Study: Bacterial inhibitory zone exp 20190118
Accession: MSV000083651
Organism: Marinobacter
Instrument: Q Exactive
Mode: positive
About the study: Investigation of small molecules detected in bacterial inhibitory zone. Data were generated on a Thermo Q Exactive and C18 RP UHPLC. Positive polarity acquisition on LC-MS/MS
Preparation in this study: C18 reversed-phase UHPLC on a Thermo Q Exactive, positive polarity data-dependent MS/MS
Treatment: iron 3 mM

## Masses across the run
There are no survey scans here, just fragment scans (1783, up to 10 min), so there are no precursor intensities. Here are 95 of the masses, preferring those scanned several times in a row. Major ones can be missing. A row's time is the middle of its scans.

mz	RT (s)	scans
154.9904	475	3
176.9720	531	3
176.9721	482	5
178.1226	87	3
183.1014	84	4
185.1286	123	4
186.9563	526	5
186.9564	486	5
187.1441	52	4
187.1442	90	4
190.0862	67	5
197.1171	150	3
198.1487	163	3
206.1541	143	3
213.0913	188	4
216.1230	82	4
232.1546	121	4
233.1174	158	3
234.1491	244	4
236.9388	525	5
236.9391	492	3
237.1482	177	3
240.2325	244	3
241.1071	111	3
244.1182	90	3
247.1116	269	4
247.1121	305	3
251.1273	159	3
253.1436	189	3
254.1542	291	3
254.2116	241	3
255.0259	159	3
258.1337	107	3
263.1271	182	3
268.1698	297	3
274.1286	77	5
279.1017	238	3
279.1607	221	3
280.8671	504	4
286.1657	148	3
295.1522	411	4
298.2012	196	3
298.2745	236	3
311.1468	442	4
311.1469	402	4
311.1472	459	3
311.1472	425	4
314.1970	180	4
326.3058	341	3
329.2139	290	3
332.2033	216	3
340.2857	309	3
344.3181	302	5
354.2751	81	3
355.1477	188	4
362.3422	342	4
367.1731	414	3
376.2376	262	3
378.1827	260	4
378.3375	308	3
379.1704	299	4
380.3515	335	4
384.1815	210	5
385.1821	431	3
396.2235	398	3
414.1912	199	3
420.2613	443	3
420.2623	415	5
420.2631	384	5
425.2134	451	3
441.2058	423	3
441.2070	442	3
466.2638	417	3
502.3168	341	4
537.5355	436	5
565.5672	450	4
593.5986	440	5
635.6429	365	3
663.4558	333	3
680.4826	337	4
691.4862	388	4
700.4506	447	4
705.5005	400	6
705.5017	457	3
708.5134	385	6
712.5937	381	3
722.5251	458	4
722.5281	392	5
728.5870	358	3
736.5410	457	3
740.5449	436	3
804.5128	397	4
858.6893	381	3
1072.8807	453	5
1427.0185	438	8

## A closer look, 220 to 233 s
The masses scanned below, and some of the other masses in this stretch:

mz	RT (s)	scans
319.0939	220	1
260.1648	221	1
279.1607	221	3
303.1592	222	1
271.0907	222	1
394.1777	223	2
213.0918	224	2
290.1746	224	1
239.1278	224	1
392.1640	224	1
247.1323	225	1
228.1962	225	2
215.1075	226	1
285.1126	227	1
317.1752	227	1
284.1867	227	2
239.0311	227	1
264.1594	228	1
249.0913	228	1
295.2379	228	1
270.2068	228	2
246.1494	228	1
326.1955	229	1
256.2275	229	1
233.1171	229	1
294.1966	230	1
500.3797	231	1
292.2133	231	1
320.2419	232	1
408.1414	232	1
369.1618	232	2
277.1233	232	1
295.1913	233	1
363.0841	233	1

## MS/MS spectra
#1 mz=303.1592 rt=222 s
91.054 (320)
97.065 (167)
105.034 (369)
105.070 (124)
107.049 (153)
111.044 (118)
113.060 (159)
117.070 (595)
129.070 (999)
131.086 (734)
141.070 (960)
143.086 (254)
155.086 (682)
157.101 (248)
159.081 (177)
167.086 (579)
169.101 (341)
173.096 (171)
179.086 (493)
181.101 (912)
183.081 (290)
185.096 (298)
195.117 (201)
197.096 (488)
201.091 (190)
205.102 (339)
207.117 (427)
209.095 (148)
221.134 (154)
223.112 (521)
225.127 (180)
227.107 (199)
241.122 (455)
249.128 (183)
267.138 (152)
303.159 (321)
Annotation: The ion is C18H23O4+. Estimated probability 1.00.
Peak assignments: m/z 303.159 precursor | m/z 267.138 C18H19O2+ (loss of 2 H2O) | m/z 249.128 C18H17O+ (loss of 3 H2O) | m/z 241.122 C16H17O2+ (loss of C2H6O2) | m/z 227.107 C15H15O2+ (loss of C3H8O2) | m/z 225.127 C16H17O+ (loss of C2H6O3) | m/z 223.112 C16H15O+ | m/z 221.134 C17H17+ | m/z 209.095 C15H13O+ | m/z 207.117 C16H15+ | m/z 205.102 C16H13+ | m/z 201.091 C13H13O2+ (loss of C5H10O2) | m/z 197.096 C14H13O+ (loss of C4H10O3) | m/z 195.117 C15H15+ (loss of C3H8O4) | m/z 185.096 C13H13O+ (loss of C5H10O3) | m/z 183.081 C13H11O+ (loss of C5H12O3) | m/z 181.101 C14H13+ (loss of C4H10O4) | m/z 173.096 C12H13O+ (loss of C6H10O3) | m/z 169.101 C13H13+ (loss of C5H10O4) | m/z 167.086 C13H11+ (loss of C5H12O4) | m/z 159.081 C11H11O+ (loss of C7H12O3) | m/z 157.101 C12H13+ (loss of C6H10O4) | m/z 155.086 C12H11+ (loss of C6H12O4) | m/z 143.086 C11H11+ (loss of C7H12O4) | m/z 141.070 C11H9+ (loss of C7H14O4) | m/z 131.086 C10H11+ (loss of C8H12O4) | m/z 129.070 C10H9+ (loss of C8H14O4) | m/z 117.070 C9H9+ (loss of C9H14O4) | m/z 113.060 C6H9O2+ (loss of C12H14O2) | m/z 111.044 C6H7O2+ (loss of C12H16O2) | m/z 107.049 C7H7O+ (loss of C11H16O3) | m/z 105.070 C8H9+ (loss of C10H14O4) | m/z 105.034 C7H5O+ (loss of C11H18O3) | m/z 97.065 C6H9O+ | m/z 91.054 C7H7+

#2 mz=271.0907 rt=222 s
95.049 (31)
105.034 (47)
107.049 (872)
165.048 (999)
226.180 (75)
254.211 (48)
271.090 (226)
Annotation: Likely formula C15H14N2OS ([M+H]+, ion C15H15N2OS+). Estimated probability 0.94.
Peak assignments: m/z 271.090 precursor | m/z 165.048 C8H9N2S+ (loss of C7H6O) | m/z 107.049 C7H7O+ (loss of C8H8N2S) | m/z 105.034 C7H5O+ (loss of C8H10N2S)

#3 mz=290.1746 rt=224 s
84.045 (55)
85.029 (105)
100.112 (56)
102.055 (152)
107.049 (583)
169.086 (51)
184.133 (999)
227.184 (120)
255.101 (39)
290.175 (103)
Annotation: Tentative composition C17H24NO3+. Estimated probability 0.84.
Peak assignments: m/z 290.175 precursor | m/z 184.133 C10H18NO2+ (loss of C7H6O) | m/z 169.086 C9H13O3+ (loss of C8H11N) | m/z 107.049 C7H7O+ (loss of C10H17NO2) | m/z 102.055 C4H8NO2+ (loss of C13H16O) | m/z 100.112 C6H14N+ (loss of C11H10O3) | m/z 85.029 C4H5O2+ | m/z 84.045 C4H6NO+

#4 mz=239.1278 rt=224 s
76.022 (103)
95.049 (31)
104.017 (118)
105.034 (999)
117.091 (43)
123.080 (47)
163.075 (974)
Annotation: Likely formula C13H18O4 ([M+H]+, ion C13H19O4+). Estimated probability 0.96. Class: Benzene and substituted derivatives.
Peak assignments: m/z 163.075 C10H11O2+ (loss of C3H8O2) | m/z 117.091 C6H13O2+ (loss of C7H6O2) | m/z 105.034 C7H5O+ (loss of C6H14O3)

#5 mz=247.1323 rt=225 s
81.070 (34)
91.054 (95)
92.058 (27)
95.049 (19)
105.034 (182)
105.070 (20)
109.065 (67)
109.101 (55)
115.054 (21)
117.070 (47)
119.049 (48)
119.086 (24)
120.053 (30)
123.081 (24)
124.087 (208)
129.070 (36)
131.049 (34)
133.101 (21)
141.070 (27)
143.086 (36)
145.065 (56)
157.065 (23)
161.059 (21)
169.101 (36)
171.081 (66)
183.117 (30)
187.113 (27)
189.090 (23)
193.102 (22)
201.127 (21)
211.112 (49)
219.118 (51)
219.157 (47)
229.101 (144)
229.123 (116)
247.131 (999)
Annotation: The ion is C15H19O3+. Estimated probability 1.00.
Structure candidates for C15H18O3 [M+H]+, most likely first: Leucodin, CC1=CC(=O)C2=C(C)CCC3C(C)C(=O)OC3C12: 12% | other: 88%
Peak assignments: m/z 247.131 precursor | m/z 229.123 C15H17O2+ (loss of H2O) | m/z 211.112 C15H15O+ (loss of 2 H2O) | m/z 201.127 C14H17O+ (loss of CH2O2) | m/z 193.102 C15H13+ (loss of 3 H2O) | m/z 189.090 C12H13O2+ (loss of C3H6O) | m/z 187.113 C13H15O+ (loss of C2H4O2) | m/z 183.117 C14H15+ (loss of CH2O2 + H2O) | m/z 171.081 C12H11O+ (loss of C3H8O2) | m/z 169.101 C13H13+ (loss of C2H6O3) | m/z 161.059 C10H9O2+ (loss of C5H10O) | m/z 157.065 C11H9O+ (loss of C4H10O2) | m/z 145.065 C10H9O+ (loss of C5H10O2) | m/z 143.086 C11H11+ (loss of C4H8O3) | m/z 141.070 C11H9+ (loss of C4H10O3) | m/z 133.101 C10H13+ (loss of C5H6O3) | m/z 131.049 C9H7O+ (loss of C6H12O2) | m/z 129.070 C10H9+ (loss of C5H10O3) | m/z 119.086 C9H11+ (loss of C6H8O3) | m/z 119.049 C8H7O+ (loss of C7H12O2) | m/z 117.070 C9H9+ (loss of C6H10O3) | m/z 115.054 C9H7+ (loss of C6H12O3) | m/z 109.101 C8H13+ (loss of C7H6O3) | m/z 109.065 C7H9O+ (loss of C8H10O2) | m/z 105.070 C8H9+ (loss of C7H10O3) | m/z 105.034 C7H5O+ (loss of C8H14O2) | m/z 95.049 C6H7O+ (loss of C9H12O2) | m/z 91.054 C7H7+ (loss of C8H12O3) | m/z 81.070 C6H9+ (loss of C9H10O3)

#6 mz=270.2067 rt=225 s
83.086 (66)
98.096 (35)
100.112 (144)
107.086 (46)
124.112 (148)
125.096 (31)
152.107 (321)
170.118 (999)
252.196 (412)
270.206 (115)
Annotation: Likely formula C15H27NO3 ([M+H]+, ion C15H28NO3+). Estimated probability 0.98.
Peak assignments: m/z 270.206 precursor | m/z 252.196 C15H26NO2+ (loss of H2O) | m/z 170.118 C9H16NO2+ (loss of C6H12O) | m/z 152.107 C9H14NO+ (loss of C6H14O2) | m/z 124.112 C8H14N+ (loss of C7H14O3) | m/z 107.086 C8H11+ (loss of C7H17NO3) | m/z 100.112 C6H14N+ (loss of C9H14O3) | m/z 83.086 C6H11+ (loss of C9H17NO3)

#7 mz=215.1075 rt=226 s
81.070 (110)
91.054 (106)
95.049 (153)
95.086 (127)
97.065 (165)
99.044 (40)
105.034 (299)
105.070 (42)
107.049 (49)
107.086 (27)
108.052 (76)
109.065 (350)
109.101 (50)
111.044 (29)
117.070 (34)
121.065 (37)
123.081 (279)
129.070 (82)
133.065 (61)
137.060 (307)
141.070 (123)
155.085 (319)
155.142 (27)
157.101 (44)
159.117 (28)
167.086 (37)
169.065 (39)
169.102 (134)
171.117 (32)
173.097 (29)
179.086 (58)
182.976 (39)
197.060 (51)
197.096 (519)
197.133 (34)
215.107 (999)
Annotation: The ion is C14H15O2+. Estimated probability 0.92.
Peak assignments: m/z 215.107 precursor | m/z 197.096 C14H13O+ (loss of H2O) | m/z 179.086 C14H11+ (loss of 2 H2O) | m/z 173.097 C12H13O+ (loss of C2H2O) | m/z 171.117 C13H15+ (loss of CO2) | m/z 169.102 C13H13+ (loss of CH2O2) | m/z 169.065 C12H9O+ (loss of C2H6O) | m/z 167.086 C13H11+ (loss of CH4O2) | m/z 159.117 C12H15+ (loss of C2O2) | m/z 157.101 C12H13+ (loss of C2H2O2) | m/z 155.085 C12H11+ (loss of C2H4O2) | m/z 141.070 C11H9+ (loss of C3H6O2) | m/z 137.060 C8H9O2+ (loss of C6H6) | m/z 133.065 C9H9O+ (loss of C5H6O) | m/z 129.070 C10H9+ (loss of C4H6O2) | m/z 121.065 C8H9O+ (loss of C6H6O) | m/z 117.070 C9H9+ (loss of C5H6O2) | m/z 111.044 C6H7O2+ (loss of C8H8) | m/z 109.065 C7H9O+ (loss of C7H6O) | m/z 107.086 C8H11+ (loss of C6H4O2) | m/z 107.049 C7H7O+ (loss of C7H8O) | m/z 105.070 C8H9+ (loss of C6H6O2) | m/z 105.034 C7H5O+ (loss of C7H10O) | m/z 99.044 C5H7O2+ (loss of C9H8) | m/z 97.065 C6H9O+ (loss of C8H6O) | m/z 95.086 C7H11+ (loss of C7H4O2) | m/z 95.049 C6H7O+ (loss of C8H8O) | m/z 91.054 C7H7+ (loss of C7H8O2) | m/z 81.070 C6H9+ (loss of C8H6O2)

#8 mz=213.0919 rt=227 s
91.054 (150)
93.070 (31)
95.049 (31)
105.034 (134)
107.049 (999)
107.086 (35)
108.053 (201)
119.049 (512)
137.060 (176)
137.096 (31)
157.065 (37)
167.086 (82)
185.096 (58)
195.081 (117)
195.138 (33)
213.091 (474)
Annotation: The ion is C14H13O2+. Estimated probability 1.00.
Peak assignments: m/z 213.091 precursor | m/z 195.081 C14H11O+ (loss of H2O) | m/z 185.096 C13H13O+ (loss of CO) | m/z 167.086 C13H11+ (loss of CH2O2) | m/z 137.060 C8H9O2+ (loss of C6H4) | m/z 119.049 C8H7O+ (loss of C6H6O) | m/z 107.049 C7H7O+ (loss of C7H6O) | m/z 105.034 C7H5O+ (loss of C7H8O) | m/z 91.054 C7H7+ (loss of C7H6O2)

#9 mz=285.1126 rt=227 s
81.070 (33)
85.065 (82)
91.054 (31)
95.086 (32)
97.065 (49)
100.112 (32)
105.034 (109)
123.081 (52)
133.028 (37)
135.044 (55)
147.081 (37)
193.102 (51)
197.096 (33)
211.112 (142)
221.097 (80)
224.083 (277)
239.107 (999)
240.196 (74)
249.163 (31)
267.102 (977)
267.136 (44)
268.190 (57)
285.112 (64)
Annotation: Likely formula C17H16O4 ([M+H]+, ion C17H17O4+). Estimated probability 0.96.
Peak assignments: m/z 285.112 precursor | m/z 267.102 C17H15O3+ (loss of H2O) | m/z 239.107 C16H15O2+ (loss of CH2O2) | m/z 224.083 C15H12O2+• | m/z 221.097 C16H13O+ (loss of CH2O2 + H2O) | m/z 211.112 C15H15O+ (loss of C2H2O3) | m/z 193.102 C15H13+ (loss of C2H4O4) | m/z 135.044 C8H7O2+ (loss of C9H10O2) | m/z 105.034 C7H5O+ (loss of C10H12O3) | m/z 97.065 C6H9O+ (loss of C11H8O3) | m/z 85.065 C5H9O+

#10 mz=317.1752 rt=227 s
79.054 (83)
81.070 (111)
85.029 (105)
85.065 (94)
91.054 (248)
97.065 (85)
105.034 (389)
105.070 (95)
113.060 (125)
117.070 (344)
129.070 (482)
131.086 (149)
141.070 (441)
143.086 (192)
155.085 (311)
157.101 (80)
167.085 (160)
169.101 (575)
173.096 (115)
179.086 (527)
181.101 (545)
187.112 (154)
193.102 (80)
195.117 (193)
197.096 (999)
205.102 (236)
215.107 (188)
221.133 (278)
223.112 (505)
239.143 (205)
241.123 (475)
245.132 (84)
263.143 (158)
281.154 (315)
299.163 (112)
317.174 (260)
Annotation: The ion is C19H25O4+. Estimated probability 1.00.
Peak assignments: m/z 317.174 precursor | m/z 299.163 C19H23O3+ (loss of H2O) | m/z 281.154 C19H21O2+ (loss of 2 H2O) | m/z 263.143 C19H19O+ (loss of 3 H2O) | m/z 245.132 C19H17+ | m/z 241.123 C16H17O2+ (loss of C3H8O2) | m/z 239.143 C17H19O+ (loss of C2H6O3) | m/z 223.112 C16H15O+ | m/z 221.133 C17H17+ | m/z 215.107 C14H15O2+ (loss of C5H10O2) | m/z 205.102 C16H13+ | m/z 197.096 C14H13O+ (loss of C5H12O3) | m/z 195.117 C15H15+ (loss of C4H10O4) | m/z 187.112 C13H15O+ (loss of C6H10O3) | m/z 181.101 C14H13+ (loss of C5H12O4) | m/z 173.096 C12H13O+ (loss of C7H12O3) | m/z 169.101 C13H13+ (loss of C6H12O4) | m/z 167.085 C13H11+ (loss of C6H14O4) | m/z 157.101 C12H13+ (loss of C7H12O4) | m/z 155.085 C12H11+ (loss of C7H14O4) | m/z 143.086 C11H11+ (loss of C8H14O4) | m/z 141.070 C11H9+ (loss of C8H16O4) | m/z 131.086 C10H11+ (loss of C9H14O4) | m/z 129.070 C10H9+ (loss of C9H16O4) | m/z 117.070 C9H9+ | m/z 113.060 C6H9O2+ | m/z 105.070 C8H9+ | m/z 105.034 C7H5O+ | m/z 97.065 C6H9O+ | m/z 91.054 C7H7+ | m/z 85.065 C5H9O+ | m/z 85.029 C4H5O2+ | m/z 81.070 C6H9+ | m/z 79.054 C6H7+

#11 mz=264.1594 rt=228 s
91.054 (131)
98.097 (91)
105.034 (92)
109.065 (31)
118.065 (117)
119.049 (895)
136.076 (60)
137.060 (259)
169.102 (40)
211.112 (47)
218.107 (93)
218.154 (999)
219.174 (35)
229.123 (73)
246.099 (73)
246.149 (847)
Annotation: Likely formula C15H21NO3 ([M+H]+, ion C15H22NO3+). Estimated probability 0.89.
Peak assignments: m/z 246.149 C15H20NO2+ (loss of H2O) | m/z 229.123 C15H17O2+ (loss of H2O + NH3) | m/z 218.154 C14H20NO+ (loss of CH2O2) | m/z 211.112 C15H15O+ (loss of 2 H2O + NH3) | m/z 137.060 C8H9O2+ (loss of C7H13NO) | m/z 136.076 C8H10NO+ (loss of C7H12O2) | m/z 119.049 C8H7O+ (loss of C7H15NO2) | m/z 118.065 C8H8N+ (loss of C7H14O3) | m/z 105.034 C7H5O+ (loss of C8H17NO2) | m/z 98.097 C6H12N+ (loss of C9H10O3) | m/z 91.054 C7H7+ (loss of C8H15NO3)

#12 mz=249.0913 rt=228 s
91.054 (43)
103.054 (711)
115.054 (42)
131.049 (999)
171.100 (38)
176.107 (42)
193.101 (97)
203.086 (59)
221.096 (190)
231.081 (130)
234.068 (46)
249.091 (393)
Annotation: The ion is C17H13O2+. Estimated probability 1.00.
Peak assignments: m/z 249.091 precursor | m/z 231.081 C17H11O+ (loss of H2O) | m/z 221.096 C16H13O+ (loss of CO) | m/z 203.086 C16H11+ (loss of CH2O2) | m/z 193.101 C15H13+ (loss of C2O2) | m/z 131.049 C9H7O+ (loss of C8H6O) | m/z 115.054 C9H7+ (loss of C8H6O2) | m/z 103.054 C8H7+ (loss of C9H6O2) | m/z 91.054 C7H7+ (loss of C10H6O2)

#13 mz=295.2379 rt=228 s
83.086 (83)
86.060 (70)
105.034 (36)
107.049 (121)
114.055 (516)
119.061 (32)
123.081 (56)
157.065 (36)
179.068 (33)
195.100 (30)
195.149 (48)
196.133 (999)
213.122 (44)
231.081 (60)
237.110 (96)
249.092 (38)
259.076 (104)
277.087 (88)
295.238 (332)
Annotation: The ion is C17H31N2O2+. This ion alone may not settle the call. Estimated probability 0.92.
Peak assignments: m/z 295.238 precursor | m/z 196.133 C11H18NO2+ (loss of C6H13N) | m/z 195.149 C11H19N2O+ (loss of C6H12O) | m/z 114.055 C5H8NO2+ (loss of C12H23N) | m/z 107.049 C7H7O+ (loss of C10H24N2O) | m/z 86.060 C4H8NO+ | m/z 83.086 C6H11+

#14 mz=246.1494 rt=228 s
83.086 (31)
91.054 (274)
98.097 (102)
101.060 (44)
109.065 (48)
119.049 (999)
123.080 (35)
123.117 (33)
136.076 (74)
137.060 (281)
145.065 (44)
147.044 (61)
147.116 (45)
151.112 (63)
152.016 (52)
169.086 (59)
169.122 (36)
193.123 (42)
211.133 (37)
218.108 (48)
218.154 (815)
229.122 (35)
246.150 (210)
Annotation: Elutes with scan 11, and the two masses fit one molecule, C15H21NO3, as [M+H]+ there and [M+H-H2O]+ here. The ion is then C15H20NO2+.
Peak assignments: m/z 246.150 precursor | m/z 218.154 C14H20NO+ (loss of CO) | m/z 193.123 C12H17O2+ (loss of C3H3N) | m/z 151.112 C10H15O+ (loss of C5H5NO) | m/z 147.116 C11H15+ (loss of C4H5NO2) | m/z 147.044 C9H7O2+ (loss of C6H13N) | m/z 145.065 C10H9O+ (loss of C5H11NO) | m/z 137.060 C8H9O2+ (loss of C7H11N) | m/z 136.076 C8H10NO+ (loss of C7H10O) | m/z 119.049 C8H7O+ (loss of C7H13NO) | m/z 109.065 C7H9O+ (loss of C8H11NO) | m/z 101.060 C5H9O2+ (loss of C10H11N) | m/z 98.097 C6H12N+ (loss of C9H8O2) | m/z 91.054 C7H7+ (loss of C8H13NO2)

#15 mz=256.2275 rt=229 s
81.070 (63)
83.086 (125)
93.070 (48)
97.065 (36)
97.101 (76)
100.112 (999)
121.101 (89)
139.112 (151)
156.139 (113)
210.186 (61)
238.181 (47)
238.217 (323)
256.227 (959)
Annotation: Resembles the [M+H]+ spectrum of 3-hydroxynonanoyl amylamine (CCCCCCC(O)CC(=O)NCCCCC, m/z 244.2271); the precursor differs by +C. So [M+H]+ of C15H29NO2. The link is tentative.
Peak assignments: m/z 256.227 precursor | m/z 238.217 C15H28NO+ (loss of H2O) | m/z 156.139 C9H18NO+ (loss of C6H12O) | m/z 139.112 C9H15O+ (loss of C6H15NO) | m/z 121.101 C9H13+ | m/z 100.112 C6H14N+ (loss of C9H16O2) | m/z 97.101 C7H13+ (loss of C8H17NO2) | m/z 97.065 C6H9O+ (loss of C9H21NO) | m/z 93.070 C7H9+ | m/z 83.086 C6H11+ (loss of C9H19NO2) | m/z 81.070 C6H9+ (loss of C9H21NO2)

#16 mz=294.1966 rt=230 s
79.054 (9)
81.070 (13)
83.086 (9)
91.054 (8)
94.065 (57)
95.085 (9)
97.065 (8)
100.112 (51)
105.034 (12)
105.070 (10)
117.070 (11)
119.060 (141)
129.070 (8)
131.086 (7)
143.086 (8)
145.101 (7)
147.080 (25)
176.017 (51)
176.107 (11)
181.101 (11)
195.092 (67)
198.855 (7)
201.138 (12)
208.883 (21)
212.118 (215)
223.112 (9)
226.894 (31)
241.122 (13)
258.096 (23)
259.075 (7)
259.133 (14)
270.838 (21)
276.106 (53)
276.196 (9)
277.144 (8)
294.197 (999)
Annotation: Likely formula C19H23N3 ([M+H]+, ion C19H24N3+). Estimated probability 0.98.
Peak assignments: m/z 294.197 precursor | m/z 212.118 C13H14N3+ (loss of C6H10) | m/z 201.138 C13H17N2+ (loss of C6H7N) | m/z 195.092 C13H11N2+ (loss of C6H13N) | m/z 181.101 C14H13+ (loss of C5H11N3) | m/z 147.080 C8H9N3+• | m/z 119.060 C7H7N2+ (loss of C12H17N) | m/z 117.070 C9H9+ (loss of C10H15N3) | m/z 105.070 C8H9+ (loss of C11H15N3) | m/z 100.112 C6H14N+ (loss of C13H10N2) | m/z 95.085 C7H11+ (loss of C12H13N3) | m/z 94.065 C6H8N+ | m/z 83.086 C6H11+ | m/z 81.070 C6H9+ | m/z 79.054 C6H7+

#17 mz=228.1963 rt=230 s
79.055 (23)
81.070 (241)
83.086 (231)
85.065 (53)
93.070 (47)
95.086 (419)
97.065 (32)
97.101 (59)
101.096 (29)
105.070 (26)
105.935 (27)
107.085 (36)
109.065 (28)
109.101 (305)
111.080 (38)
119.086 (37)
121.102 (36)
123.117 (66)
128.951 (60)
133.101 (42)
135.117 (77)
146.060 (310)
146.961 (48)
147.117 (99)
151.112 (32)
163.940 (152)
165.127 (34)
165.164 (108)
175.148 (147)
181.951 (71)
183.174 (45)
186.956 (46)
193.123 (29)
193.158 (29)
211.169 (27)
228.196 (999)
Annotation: The ion is C13H26NO2+. Estimated probability 0.97.
Peak assignments: m/z 228.196 precursor | m/z 211.169 C13H23O2+ (loss of NH3) | m/z 193.158 C13H21O+ (loss of H2O + NH3) | m/z 183.174 C12H23O+ (loss of CH3NO) | m/z 175.148 C13H19+ (loss of 2 H2O + NH3) | m/z 165.164 C12H21+ (loss of CH5NO2) | m/z 165.127 C11H17O+ | m/z 151.112 C10H15O+ | m/z 147.117 C11H15+ | m/z 135.117 C10H15+ | m/z 133.101 C10H13+ | m/z 123.117 C9H15+ (loss of C4H11NO2) | m/z 121.102 C9H13+ | m/z 119.086 C9H11+ | m/z 111.080 C7H11O+ (loss of C6H15NO) | m/z 109.101 C8H13+ (loss of C5H13NO2) | m/z 109.065 C7H9O+ | m/z 107.085 C8H11+ | m/z 105.070 C8H9+ | m/z 101.096 C6H13O+ (loss of C7H13NO) | m/z 97.101 C7H13+ (loss of C6H13NO2) | m/z 97.065 C6H9O+ (loss of C7H17NO) | m/z 95.086 C7H11+ (loss of C6H15NO2) | m/z 93.070 C7H9+ | m/z 85.065 C5H9O+ (loss of C8H17NO) | m/z 83.086 C6H11+ (loss of C7H15NO2) | m/z 81.070 C6H9+ (loss of C7H17NO2) | m/z 79.055 C6H7+

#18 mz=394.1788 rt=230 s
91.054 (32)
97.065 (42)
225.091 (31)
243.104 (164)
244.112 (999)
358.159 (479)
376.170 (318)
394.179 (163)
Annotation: Mass differences fit H2O to 376.170, 2 H2O to 358.159. Tentative formulas, best first: C27H24NO2+, score 0.57. Assuming C27H24NO2+: fragments: 376.170 C27H22NO+, 358.159 C27H20N+, 244.112 C18H14N+, 97.065 C6H9O+.

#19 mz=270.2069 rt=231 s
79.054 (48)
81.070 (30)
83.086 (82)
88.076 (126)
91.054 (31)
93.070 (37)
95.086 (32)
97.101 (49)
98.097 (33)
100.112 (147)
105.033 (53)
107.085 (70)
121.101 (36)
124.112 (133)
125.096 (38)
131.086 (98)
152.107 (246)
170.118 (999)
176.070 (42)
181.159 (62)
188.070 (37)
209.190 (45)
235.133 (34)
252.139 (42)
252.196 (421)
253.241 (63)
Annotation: Likely formula C15H27NO3 ([M+H]+, ion C15H28NO3+). Estimated probability 0.94.
Peak assignments: m/z 252.196 C15H26NO2+ (loss of H2O) | m/z 209.190 C14H25O+ (loss of CH3NO2) | m/z 181.159 C12H21O+ (loss of C3H7NO2) | m/z 170.118 C9H16NO2+ (loss of C6H12O) | m/z 152.107 C9H14NO+ (loss of C6H14O2) | m/z 131.086 C10H11+ | m/z 124.112 C8H14N+ (loss of C7H14O3) | m/z 107.085 C8H11+ (loss of C7H17NO3) | m/z 105.033 C7H5O+ | m/z 100.112 C6H14N+ (loss of C9H14O3) | m/z 97.101 C7H13+ (loss of C8H15NO3) | m/z 88.076 C4H10NO+ (loss of C11H18O2) | m/z 83.086 C6H11+ (loss of C9H17NO3) | m/z 79.054 C6H7+ (loss of C9H21NO3)

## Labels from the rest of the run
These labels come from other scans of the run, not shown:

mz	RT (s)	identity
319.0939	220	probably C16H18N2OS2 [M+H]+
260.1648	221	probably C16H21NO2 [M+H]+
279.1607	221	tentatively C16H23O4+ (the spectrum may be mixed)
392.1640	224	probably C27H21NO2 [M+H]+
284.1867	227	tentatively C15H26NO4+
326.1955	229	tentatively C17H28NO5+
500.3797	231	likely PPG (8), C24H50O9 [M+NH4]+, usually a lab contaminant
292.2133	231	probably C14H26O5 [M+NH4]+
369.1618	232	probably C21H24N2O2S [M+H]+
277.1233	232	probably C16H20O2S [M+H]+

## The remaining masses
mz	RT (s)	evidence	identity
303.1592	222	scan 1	C18H23O4+
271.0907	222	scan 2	probably C15H14N2OS [M+H]+
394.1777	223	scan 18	not assigned
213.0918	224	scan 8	C14H13O2+
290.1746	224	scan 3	tentatively C17H24NO3+
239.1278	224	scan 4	probably C13H18O4 [M+H]+
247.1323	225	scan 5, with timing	probably [M+H-NH3]+ of the molecule that gives 264.1594 (C15H21NO3)
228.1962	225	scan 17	C13H26NO2+
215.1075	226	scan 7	C14H15O2+
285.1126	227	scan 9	probably C17H16O4 [M+H]+
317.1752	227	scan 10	C19H25O4+
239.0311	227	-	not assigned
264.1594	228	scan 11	probably C15H21NO3 [M+H]+
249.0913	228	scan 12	C17H13O2+
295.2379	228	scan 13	probably C17H31N2O2+
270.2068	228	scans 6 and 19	probably C15H27NO3 [M+H]+
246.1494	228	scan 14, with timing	probably [M+H-H2O]+ of the molecule that gives 264.1594 (C15H21NO3)
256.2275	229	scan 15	probably C15H29NO2 [M+H]+
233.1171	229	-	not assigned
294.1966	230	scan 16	probably C19H23N3 [M+H]+
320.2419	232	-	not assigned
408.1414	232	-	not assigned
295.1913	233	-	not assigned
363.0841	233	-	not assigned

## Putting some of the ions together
- At 228 s, 3 masses probably come from one molecule, C15H21NO3: 264.1594 [M+H]+, 246.1494 [M+H-H2O]+ and 247.1323 [M+H-NH3]+.